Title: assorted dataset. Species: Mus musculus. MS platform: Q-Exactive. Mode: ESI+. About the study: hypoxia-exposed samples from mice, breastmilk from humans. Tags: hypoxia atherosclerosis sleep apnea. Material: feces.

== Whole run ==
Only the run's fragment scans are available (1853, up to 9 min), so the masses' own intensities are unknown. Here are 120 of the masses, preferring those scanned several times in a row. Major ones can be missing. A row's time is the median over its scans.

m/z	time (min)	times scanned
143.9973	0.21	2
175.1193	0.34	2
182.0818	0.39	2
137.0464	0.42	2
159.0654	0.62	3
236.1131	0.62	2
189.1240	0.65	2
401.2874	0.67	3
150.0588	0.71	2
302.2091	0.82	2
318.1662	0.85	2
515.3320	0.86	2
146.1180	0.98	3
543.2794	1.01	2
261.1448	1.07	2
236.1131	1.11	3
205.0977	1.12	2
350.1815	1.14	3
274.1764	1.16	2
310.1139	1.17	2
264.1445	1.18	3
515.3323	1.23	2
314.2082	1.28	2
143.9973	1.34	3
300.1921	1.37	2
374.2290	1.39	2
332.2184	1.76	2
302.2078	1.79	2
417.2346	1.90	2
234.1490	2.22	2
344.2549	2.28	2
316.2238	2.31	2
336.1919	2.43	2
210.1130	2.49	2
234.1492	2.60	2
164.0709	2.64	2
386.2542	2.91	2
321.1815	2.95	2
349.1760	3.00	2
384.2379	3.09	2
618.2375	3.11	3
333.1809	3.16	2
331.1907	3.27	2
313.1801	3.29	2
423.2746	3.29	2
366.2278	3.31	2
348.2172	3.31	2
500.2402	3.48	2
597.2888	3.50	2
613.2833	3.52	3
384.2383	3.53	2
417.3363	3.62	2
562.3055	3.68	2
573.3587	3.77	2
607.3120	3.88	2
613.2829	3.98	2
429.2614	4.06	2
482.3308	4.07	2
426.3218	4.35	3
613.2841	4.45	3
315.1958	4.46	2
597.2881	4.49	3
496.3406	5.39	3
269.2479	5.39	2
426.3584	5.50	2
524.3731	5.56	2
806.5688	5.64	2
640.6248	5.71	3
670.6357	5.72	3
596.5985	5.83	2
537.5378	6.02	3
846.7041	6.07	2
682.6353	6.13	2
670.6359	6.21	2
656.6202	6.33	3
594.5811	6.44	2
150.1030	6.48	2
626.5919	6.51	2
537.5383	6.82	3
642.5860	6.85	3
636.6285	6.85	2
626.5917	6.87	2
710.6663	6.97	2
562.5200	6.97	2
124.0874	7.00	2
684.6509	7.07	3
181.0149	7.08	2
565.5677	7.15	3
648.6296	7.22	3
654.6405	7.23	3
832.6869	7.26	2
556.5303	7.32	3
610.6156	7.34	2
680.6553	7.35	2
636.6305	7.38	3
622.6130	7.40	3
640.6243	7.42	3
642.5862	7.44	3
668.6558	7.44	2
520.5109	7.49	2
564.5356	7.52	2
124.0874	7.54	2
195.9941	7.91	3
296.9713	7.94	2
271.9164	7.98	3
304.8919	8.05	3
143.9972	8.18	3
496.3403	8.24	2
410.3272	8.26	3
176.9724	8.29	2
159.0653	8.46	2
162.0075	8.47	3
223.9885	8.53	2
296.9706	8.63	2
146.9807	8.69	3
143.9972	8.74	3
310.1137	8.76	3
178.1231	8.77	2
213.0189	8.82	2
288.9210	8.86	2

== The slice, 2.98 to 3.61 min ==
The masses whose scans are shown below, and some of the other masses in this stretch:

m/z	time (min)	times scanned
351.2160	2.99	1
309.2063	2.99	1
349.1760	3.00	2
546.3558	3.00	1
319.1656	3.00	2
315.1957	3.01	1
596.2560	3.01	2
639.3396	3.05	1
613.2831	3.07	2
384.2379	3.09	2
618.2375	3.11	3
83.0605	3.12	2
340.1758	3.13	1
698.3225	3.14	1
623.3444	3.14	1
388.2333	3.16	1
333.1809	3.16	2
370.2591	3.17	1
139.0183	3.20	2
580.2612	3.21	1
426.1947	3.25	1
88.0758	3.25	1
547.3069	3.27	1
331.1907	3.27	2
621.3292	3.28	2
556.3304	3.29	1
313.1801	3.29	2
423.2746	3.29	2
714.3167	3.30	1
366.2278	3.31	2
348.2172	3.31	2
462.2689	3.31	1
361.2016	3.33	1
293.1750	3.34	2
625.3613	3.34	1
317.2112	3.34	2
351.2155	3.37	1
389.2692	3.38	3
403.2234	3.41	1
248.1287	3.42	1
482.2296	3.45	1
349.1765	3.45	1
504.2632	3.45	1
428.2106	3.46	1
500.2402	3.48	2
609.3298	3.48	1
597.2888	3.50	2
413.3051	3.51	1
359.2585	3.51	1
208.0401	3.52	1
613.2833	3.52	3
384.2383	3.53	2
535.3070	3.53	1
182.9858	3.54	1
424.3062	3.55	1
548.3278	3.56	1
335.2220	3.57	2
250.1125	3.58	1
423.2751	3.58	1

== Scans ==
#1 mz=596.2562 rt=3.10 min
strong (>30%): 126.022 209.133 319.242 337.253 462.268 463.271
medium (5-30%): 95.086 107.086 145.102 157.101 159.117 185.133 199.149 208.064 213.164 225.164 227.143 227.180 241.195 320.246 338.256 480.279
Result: [M+H]+ of C26H45NO10S2; a weak lead is 3-Sulfocholyltaurine, CC(CCC(=O)NCCS(=O)(=O)O)C1CCC2C3C(O)CC4CC(OS(=O)(=O)O)CCC4(C)C3CC(O)C12C or something close to it. Likely class: Steroids and steroid derivatives.
Candidates for C26H45NO10S2 [M+H]+, with the chance of each: 3-Sulfocholyltaurine, CC(CCC(=O)NCCS(=O)(=O)O)C1CCC2C3C(O)CC4CC(OS(=O)(=O)O)CCC4(C)C3CC(O)C12C 0.40; CC(CCC(=O)NCCS(=O)(=O)O)C1CCC2C3C(OS(=O)(=O)O)CC4CC(O)CCC4(C)C3CC(O)C12C 0.13; CC(CCC(=O)NCCS(=O)(=O)O)C1CCC2C3C(OS(=O)(=O)O)C(O)C4CC(O)CCC4(C)C3CCC12C 0.06; something else 0.41
Peak assignments: 337.253 = C24H33O+; 319.242 = C24H31+; 241.195 = C18H25+; 227.180 = C17H23+; 227.143 = C16H19O+; 225.164 = C17H21+; 213.164 = C16H21+; 209.133 = C16H17+; 208.064 = C7H14NO4S+; 199.149 = C15H19+; 185.133 = C14H17+; 159.117 = C12H15+; 157.101 = C12H13+; 145.102 = C11H13+; 126.022 = C2H8NO3S+; 107.086 = C8H11+; 95.086 = C7H11+

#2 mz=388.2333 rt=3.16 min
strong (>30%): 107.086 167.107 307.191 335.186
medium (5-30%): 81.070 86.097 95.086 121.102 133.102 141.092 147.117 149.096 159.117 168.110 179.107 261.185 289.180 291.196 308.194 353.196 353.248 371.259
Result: C19H34NO7+; most likely C19H30O7 as [M+NH4]+. No structure assigned.
Peak assignments: 353.196 = C19H29O6+ loss of H2O + NH3; 335.186 = C19H27O5+ loss of 2 H2O + NH3; 307.191 = C18H27O4+; 291.196 = C18H27O3+; 289.180 = C18H25O3+; 261.185 = C17H25O2+; 179.107 = C11H15O2+; 167.107 = C10H15O2+; 159.117 = C12H15+; 149.096 = C10H13O+; 147.117 = C11H15+; 141.092 = C8H13O2+; 133.102 = C10H13+; 121.102 = C9H13+; 107.086 = C8H11+; 95.086 = C7H11+; 81.070 = C6H9+

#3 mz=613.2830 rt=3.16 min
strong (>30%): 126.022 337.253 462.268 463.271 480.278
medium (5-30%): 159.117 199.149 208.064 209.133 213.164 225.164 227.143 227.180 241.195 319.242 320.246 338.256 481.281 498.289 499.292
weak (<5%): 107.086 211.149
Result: Appears at about the same time as scan 1, and together they fit one molecule, C26H45NO10S2, as [M+H]+ there and [M+NH4]+ here. [M+NH4]+ of C26H45NO10S2; a weak lead is 3-Sulfocholyltaurine, CC(CCC(=O)NCCS(=O)(=O)O)C1CCC2C3C(O)CC4CC(OS(=O)(=O)O)CCC4(C)C3CC(O)C12C or something close to it.
Candidates for C26H45NO10S2 [M+NH4]+, with the chance of each: 3-Sulfocholyltaurine, CC(CCC(=O)NCCS(=O)(=O)O)C1CCC2C3C(O)CC4CC(OS(=O)(=O)O)CCC4(C)C3CC(O)C12C 0.28; CC(CCC(=O)NCCS(=O)(=O)O)C1CCC2C3C(OS(=O)(=O)O)CC4CC(O)CCC4(C)C3CC(O)C12C 0.14; CC(CCC(=O)NCCS(=O)(=O)O)C1CCC2C3C(O)CC4CC(O)CCC4(C)C3CC(OS(=O)(=O)O)C12C (in silico) 0.03; something else 0.55
Peak assignments: 241.195 = C18H25+; 227.180 = C17H23+; 227.143 = C16H19O+; 225.164 = C17H21+; 213.164 = C16H21+; 211.149 = C16H19+; 208.064 = C7H14NO4S+; 199.149 = C15H19+; 159.117 = C12H15+; 126.022 = C2H8NO3S+; 107.086 = C8H11+

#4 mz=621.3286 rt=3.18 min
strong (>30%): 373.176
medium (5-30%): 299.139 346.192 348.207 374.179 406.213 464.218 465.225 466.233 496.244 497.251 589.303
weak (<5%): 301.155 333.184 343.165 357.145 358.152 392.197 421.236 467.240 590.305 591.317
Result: Best ion formula, uncertain: C34H45N4O7+.
Peak assignments: 589.303 = C33H41N4O6+ loss of CH4O; 496.244 = C27H34N3O6+ loss of C7H11NO; 466.233 = C26H32N3O5+ loss of C8H13NO2; 464.218 = C26H30N3O5+ loss of C8H15NO2; 406.213 = C24H28N3O3+; 373.176 = C20H25N2O5+; 357.145 = C19H21N2O5+; 348.207 = C22H26N3O+; 346.192 = C22H24N3O+; 299.139 = C17H19N2O3+

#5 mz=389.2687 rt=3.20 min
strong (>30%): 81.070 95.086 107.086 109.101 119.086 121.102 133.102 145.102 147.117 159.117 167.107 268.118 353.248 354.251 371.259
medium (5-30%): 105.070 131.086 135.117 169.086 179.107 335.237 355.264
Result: Mass differences fit H2O to 371.259, 2 H2O to 353.248, 3 H2O to 335.237. By mass alone: 159.117 C12H15+, 147.117 C11H15+, 145.102 C11H13+, 135.117 C10H15+, 133.102 C10H13+, 131.086 C10H11+, 121.102 C9H13+, 119.086 C9H11+, 109.101 C8H13+, 107.086 C8H11+, 105.070 C8H9+, 95.086 C7H11+, 81.070 C6H9+. Formula: undetermined. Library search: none.

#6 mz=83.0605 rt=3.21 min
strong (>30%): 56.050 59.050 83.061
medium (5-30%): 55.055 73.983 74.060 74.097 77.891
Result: Tentatively Fomepizole, Cc1cn[nH]c1 (C4H6N2, [M+H]+).

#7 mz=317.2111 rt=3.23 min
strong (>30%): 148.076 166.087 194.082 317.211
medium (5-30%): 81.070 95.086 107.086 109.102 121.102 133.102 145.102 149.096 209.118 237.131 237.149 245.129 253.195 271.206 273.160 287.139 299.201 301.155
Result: Ion formula C20H29O3+; adduct and structure open.
Peak assignments: 317.211 = C20H29O3+ (precursor); 299.201 = C20H27O2+ loss of H2O; 271.206 = C19H27O+ loss of CH2O2; 253.195 = C19H25+ loss of CH2O2 + H2O; 237.149 = C14H21O3+ loss of C6H8; 209.118 = C12H17O3+ loss of C8H12; 149.096 = C10H13O+ loss of C10H16O2; 145.102 = C11H13+ loss of C9H16O3; 133.102 = C10H13+ loss of C10H16O3; 121.102 = C9H13+ loss of C11H16O3; 109.102 = C8H13+; 107.086 = C8H11+; 95.086 = C7H11+; 81.070 = C6H9+

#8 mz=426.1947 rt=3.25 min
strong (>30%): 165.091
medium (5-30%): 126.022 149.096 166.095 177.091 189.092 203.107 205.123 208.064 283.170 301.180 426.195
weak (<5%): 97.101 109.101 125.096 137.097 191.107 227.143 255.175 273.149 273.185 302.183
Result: C21H32NO6S+; most likely C21H31NO6S as [M+H]+. No structure assigned.
Peak assignments: 426.195 = C21H32NO6S+ (precursor); 301.180 = C19H25O3+ loss of C2H7NO3S; 283.170 = C19H23O2+; 273.185 = C18H25O2+ loss of C3H7NO4S; 273.149 = C17H21O3+ loss of C4H11NO3S; 208.064 = C7H14NO4S+; 205.123 = C13H17O2+; 203.107 = C13H15O2+; 189.092 = C12H13O2+; 177.091 = C11H13O2+; 165.091 = C10H13O2+; 149.096 = C10H13O+; 126.022 = C2H8NO3S+; 125.096 = C8H13O+; 109.101 = C8H13+; 97.101 = C7H13+

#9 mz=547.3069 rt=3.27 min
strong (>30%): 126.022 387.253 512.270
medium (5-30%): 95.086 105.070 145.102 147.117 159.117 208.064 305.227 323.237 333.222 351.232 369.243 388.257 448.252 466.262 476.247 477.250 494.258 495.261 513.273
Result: Mass differences fit H2O + NH3 to 512.270. By mass alone: 159.117 C12H15+, 147.117 C11H15+, 145.102 C11H13+, 105.070 C8H9+, 95.086 C7H11+. Formula candidates: C26H47N2O8S+, score 0.17. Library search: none. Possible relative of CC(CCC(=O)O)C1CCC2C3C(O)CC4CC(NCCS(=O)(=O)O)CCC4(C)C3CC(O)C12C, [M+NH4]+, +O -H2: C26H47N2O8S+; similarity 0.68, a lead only.

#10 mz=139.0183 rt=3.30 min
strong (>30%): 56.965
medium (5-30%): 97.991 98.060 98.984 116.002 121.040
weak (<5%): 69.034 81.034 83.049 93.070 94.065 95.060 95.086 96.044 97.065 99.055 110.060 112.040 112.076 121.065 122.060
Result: Reads as inorganic or metal-containing ion. A better scan would help confirm this.

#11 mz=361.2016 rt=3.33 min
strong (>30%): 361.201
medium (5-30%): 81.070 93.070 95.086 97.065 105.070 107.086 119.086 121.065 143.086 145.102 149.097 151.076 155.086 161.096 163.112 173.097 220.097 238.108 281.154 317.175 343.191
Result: Ion formula C21H29O5+; adduct and structure open.
Candidates for C21H28O5 [M+H]+, with the chance of each: CC12OCC3OC4=C5CC=C6CC(O)C(O)CC6(C)C5CCC4(CO1)C32 0.08; CC1OC2C(=O)C3C(CC=C4CC(O)C(O)CC43C)C3C(=O)CC1C23C 0.05; something else 0.87
Peak assignments: 361.201 = C21H29O5+ (precursor); 343.191 = C21H27O4+ loss of H2O; 317.175 = C19H25O4+ loss of C2H4O; 281.154 = C19H21O2+; 173.097 = C12H13O+ loss of C9H16O4; 163.112 = C11H15O+ loss of C10H14O4; 161.096 = C11H13O+; 155.086 = C12H11+; 151.076 = C9H11O2+; 149.097 = C10H13O+; 145.102 = C11H13+; 143.086 = C11H11+; 121.065 = C8H9O+; 119.086 = C9H11+; 107.086 = C8H11+; 105.070 = C8H9+; 97.065 = C6H9O+; 95.086 = C7H11+; 93.070 = C7H9+; 81.070 = C6H9+

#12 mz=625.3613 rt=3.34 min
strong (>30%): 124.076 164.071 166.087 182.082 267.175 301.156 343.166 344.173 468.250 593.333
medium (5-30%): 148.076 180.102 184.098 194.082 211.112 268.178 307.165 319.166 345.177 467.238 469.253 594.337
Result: C34H49N4O7+; most likely C34H48N4O7 as [M+H]+. No structure assigned. A better scan would help confirm this.
Peak assignments: 593.333 = C33H45N4O6+ loss of CH4O; 468.250 = C26H34N3O5+ loss of C8H15NO2; 344.173 = C19H24N2O4+•; 343.166 = C19H23N2O4+; 319.166 = C17H23N2O4+; 307.165 = C16H23N2O4+; 301.156 = C17H21N2O3+; 267.175 = C19H23O+; 211.112 = C15H15O+; 194.082 = C10H12NO3+; 184.098 = C9H14NO3+; 182.082 = C9H12NO3+; 180.102 = C10H14NO2+; 166.087 = C9H12NO2+; 164.071 = C9H10NO2+; 148.076 = C9H10NO+; 124.076 = C7H10NO+

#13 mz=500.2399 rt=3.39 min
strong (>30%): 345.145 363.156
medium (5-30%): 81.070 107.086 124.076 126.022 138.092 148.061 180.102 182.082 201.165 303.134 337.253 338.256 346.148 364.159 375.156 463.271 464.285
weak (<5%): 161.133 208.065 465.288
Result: By mass alone: 148.061 C5H10NO4+, 138.092 C8H12NO+, 124.076 C7H10NO+, 107.086 C8H11+, 81.070 C6H9+. Formula: undetermined. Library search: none.

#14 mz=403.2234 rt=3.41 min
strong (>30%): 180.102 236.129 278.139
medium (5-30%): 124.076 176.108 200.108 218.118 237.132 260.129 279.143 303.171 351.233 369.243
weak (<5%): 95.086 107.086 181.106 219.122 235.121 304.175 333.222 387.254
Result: Best ion formula, uncertain: C22H31N2O5+. This ion alone may not settle the call.
Peak assignments: 303.171 = C17H23N2O3+ loss of C5H8O2; 278.139 = C15H20NO4+ loss of C7H11NO; 260.129 = C15H18NO3+ loss of C7H13NO2; 236.129 = C13H18NO3+ loss of C9H13NO2; 218.118 = C13H16NO2+ loss of C9H15NO3; 200.108 = C13H14NO+; 180.102 = C10H14NO2+; 176.108 = C11H14NO+; 124.076 = C7H10NO+

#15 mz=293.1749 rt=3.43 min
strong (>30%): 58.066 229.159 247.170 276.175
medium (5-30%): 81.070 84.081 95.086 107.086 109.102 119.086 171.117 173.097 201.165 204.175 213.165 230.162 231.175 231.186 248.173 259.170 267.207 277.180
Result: Mass differences fit CH2O2 to 247.170, CH2O2 + H2O to 229.159. By mass alone: 171.117 C13H15+, 119.086 C9H11+, 109.102 C8H13+, 107.086 C8H11+, 95.086 C7H11+, 84.081 C5H10N+, 81.070 C6H9+, 58.066 C3H8N+. Commonly read as 84.081 (lysine or pipecolate immonium), though other structures fit. Formula: undetermined. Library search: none.

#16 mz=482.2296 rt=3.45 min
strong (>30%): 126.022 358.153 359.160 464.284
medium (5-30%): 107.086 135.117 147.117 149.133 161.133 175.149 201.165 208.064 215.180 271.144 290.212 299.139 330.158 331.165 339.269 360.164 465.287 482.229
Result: By mass alone: 161.133 C12H17+, 149.133 C11H17+, 147.117 C11H15+, 135.117 C10H15+, 107.086 C8H11+. Formula: undetermined. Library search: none.

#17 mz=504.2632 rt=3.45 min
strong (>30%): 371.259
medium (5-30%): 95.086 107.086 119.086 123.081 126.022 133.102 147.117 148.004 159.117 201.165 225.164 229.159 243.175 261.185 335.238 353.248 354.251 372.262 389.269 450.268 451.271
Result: Ion formula C24H42NO8S+; adduct and structure open.

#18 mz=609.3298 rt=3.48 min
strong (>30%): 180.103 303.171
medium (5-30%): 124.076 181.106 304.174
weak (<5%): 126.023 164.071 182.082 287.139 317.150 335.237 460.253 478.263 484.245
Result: C33H45N4O7+; most likely C33H44N4O7 as [M+H]+. No structure assigned.
Peak assignments: 303.171 = C17H23N2O3+; 180.103 = C10H14NO2+; 124.076 = C7H10NO+

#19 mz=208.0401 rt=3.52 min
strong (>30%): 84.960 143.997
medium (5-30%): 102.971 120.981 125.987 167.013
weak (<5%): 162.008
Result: Reads as calcium adduct ion (CaC7H10N3O2+).

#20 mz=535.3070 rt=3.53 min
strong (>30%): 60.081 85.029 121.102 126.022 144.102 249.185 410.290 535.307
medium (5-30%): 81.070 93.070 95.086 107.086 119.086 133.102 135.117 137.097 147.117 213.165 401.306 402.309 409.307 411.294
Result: C25H47N2O8S+; most likely C25H46N2O8S as [M+H]+. No structure assigned.
Candidates for C25H46N2O8S [M+H]+, with the chance of each: C[N+](C)(C)CC(CC(=O)[O-])OC(=O)CCCCCCCC=CCCCCCC(=O)NCCS(=O)(=O)O (in silico) 0.18; something else 0.82
Peak assignments: 535.307 = C25H47N2O8S+ (precursor); 410.290 = C23H40NO5+ loss of C2H7NO3S; 409.307 = C23H41N2O4+ loss of C2H6O4S; 249.185 = C16H25O2+; 213.165 = C16H21+; 147.117 = C11H15+; 144.102 = C7H14NO2+; 137.097 = C9H13O+; 135.117 = C10H15+; 133.102 = C10H13+; 126.022 = C2H8NO3S+; 121.102 = C9H13+; 119.086 = C9H11+; 107.086 = C8H11+; 95.086 = C7H11+; 93.070 = C7H9+; 85.029 = C4H5O2+; 81.070 = C6H9+; 60.081 = C3H10N+

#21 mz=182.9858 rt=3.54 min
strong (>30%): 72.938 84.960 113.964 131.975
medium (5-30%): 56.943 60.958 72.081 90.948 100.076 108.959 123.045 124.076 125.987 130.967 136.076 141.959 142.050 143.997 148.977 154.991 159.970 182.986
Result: Reads as inorganic or metal-containing ion.

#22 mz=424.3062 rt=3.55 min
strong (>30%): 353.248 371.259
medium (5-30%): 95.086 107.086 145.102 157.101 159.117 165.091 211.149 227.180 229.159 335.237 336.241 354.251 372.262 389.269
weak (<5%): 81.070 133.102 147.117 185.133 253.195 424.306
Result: Likely 3-Dehydrocholic acid, CC(CCC(=O)O)C1CCC2C3C(O)CC4CC(=O)CCC4(C)C3CC(O)C12C or a close isomer (C24H38O5, [M+NH4]+). Likely class: Steroids and steroid derivatives.
Candidates for C24H38O5 [M+NH4]+, with the chance of each: 3-Dehydrocholic acid, CC(CCC(=O)O)C1CCC2C3C(O)CC4CC(=O)CCC4(C)C3CC(O)C12C 0.39; something else 0.61
Peak assignments: 424.306 = C24H42NO5+ (precursor); 389.269 = C24H37O4+ loss of H2O + NH3; 371.259 = C24H35O3+ loss of 2 H2O + NH3; 353.248 = C24H33O2+; 335.237 = C24H31O+; 229.159 = C16H21O+; 227.180 = C17H23+; 211.149 = C16H19+; 185.133 = C14H17+; 165.091 = C10H13O2+; 159.117 = C12H15+; 157.101 = C12H13+; 147.117 = C11H15+; 145.102 = C11H13+; 133.102 = C10H13+; 107.086 = C8H11+; 95.086 = C7H11+; 81.070 = C6H9+

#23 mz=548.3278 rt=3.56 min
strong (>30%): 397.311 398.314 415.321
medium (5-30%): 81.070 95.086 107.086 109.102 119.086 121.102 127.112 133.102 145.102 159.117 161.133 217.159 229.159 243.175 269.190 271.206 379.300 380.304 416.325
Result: C27H50NO8S+; most likely C27H46O8S as [M+NH4]+. No structure assigned.

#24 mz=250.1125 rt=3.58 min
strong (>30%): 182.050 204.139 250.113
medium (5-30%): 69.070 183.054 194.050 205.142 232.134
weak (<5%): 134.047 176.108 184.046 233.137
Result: Mass differences fit C4H8 to 194.050, C5H8 to 182.050. By mass alone: 69.070 C5H9+. Formula: undetermined. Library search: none.

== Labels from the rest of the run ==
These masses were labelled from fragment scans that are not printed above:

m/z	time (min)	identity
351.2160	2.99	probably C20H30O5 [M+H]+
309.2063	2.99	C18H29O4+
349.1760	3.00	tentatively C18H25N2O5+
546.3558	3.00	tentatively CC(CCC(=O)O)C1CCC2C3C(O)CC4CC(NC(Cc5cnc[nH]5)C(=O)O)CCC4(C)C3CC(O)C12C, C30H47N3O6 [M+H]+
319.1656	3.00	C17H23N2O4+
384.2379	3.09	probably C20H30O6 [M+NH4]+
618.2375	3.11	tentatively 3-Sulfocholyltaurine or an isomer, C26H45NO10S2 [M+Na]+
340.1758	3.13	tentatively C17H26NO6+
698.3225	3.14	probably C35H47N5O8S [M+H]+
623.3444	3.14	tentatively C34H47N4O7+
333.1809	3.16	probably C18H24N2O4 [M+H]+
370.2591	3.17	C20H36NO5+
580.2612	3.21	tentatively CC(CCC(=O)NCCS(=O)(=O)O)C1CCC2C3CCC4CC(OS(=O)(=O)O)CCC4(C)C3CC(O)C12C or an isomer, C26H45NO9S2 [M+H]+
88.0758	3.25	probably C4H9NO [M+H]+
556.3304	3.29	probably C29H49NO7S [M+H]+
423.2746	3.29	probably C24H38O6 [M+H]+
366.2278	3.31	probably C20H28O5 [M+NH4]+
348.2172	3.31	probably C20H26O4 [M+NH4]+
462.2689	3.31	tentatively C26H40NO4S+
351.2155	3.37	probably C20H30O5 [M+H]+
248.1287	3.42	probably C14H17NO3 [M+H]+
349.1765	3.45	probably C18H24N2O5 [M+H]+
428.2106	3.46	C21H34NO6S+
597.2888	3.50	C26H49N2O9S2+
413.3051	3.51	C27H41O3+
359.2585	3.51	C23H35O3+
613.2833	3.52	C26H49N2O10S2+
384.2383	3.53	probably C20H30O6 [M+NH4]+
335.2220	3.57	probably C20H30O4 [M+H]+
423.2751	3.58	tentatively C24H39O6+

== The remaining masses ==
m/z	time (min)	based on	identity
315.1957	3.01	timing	probably [M+H-2H2O]+ of the molecule that gives 351.2160 (C20H30O5)
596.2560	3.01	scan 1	tentatively 3-Sulfocholyltaurine or an isomer, C26H45NO10S2 [M+H]+
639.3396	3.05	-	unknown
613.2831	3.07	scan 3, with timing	probably [M+NH4]+ of the molecule that gives 596.2560 (tentatively 3-Sulfocholyltaurine or an isomer)
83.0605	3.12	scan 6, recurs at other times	tentatively Fomepizole, C4H6N2 [M+H]+ (perhaps background, or a peak's tail)
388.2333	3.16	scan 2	probably C19H30O7 [M+NH4]+
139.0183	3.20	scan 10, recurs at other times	probably an inorganic or metal-containing ion (perhaps background, or a peak's tail)
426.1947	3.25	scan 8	probably C21H31NO6S [M+H]+
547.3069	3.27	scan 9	unknown
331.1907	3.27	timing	probably [M+H-H2O]+ of the molecule that gives 366.2278 (C20H28O5)
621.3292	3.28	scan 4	tentatively C34H45N4O7+
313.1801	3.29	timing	probably [M+H-2H2O]+ of the molecule that gives 366.2278 (C20H28O5)
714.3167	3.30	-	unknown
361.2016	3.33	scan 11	C21H29O5+
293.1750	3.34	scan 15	unknown
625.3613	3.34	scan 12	probably C34H48N4O7 [M+H]+
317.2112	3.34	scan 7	C20H29O3+
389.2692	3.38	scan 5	unknown
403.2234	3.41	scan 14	tentatively C22H31N2O5+
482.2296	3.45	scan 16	unknown
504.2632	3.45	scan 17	probably C24H42NO8S+
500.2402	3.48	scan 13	unknown
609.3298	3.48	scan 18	probably C33H44N4O7 [M+H]+
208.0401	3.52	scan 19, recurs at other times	probably a calcium adduct ion (perhaps background, or a peak's tail)
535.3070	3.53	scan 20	probably C25H46N2O8S [M+H]+
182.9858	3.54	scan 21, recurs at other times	probably an inorganic or metal-containing ion (perhaps background, or a peak's tail)
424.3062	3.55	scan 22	likely 3-Dehydrocholic acid or an isomer, C24H38O5 [M+NH4]+
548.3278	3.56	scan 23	probably C27H46O8S [M+NH4]+
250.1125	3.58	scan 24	unknown

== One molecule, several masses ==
- At 2.99 min, 2 masses probably come from one molecule, C20H30O5: 351.2160 [M+H]+ and 315.1957 [M+H-2H2O]+.
- At 3.01 min, 2 masses probably come from one molecule, tentatively 3-Sulfocholyltaurine or an isomer (C26H45NO10S2): 596.2560 [M+H]+ and 613.2831 [M+NH4]+.
- At 3.31 min, 3 masses probably come from one molecule, C20H28O5: 366.2278 [M+NH4]+, 331.1907 [M+H-H2O]+ and 313.1801 [M+H-2H2O]+.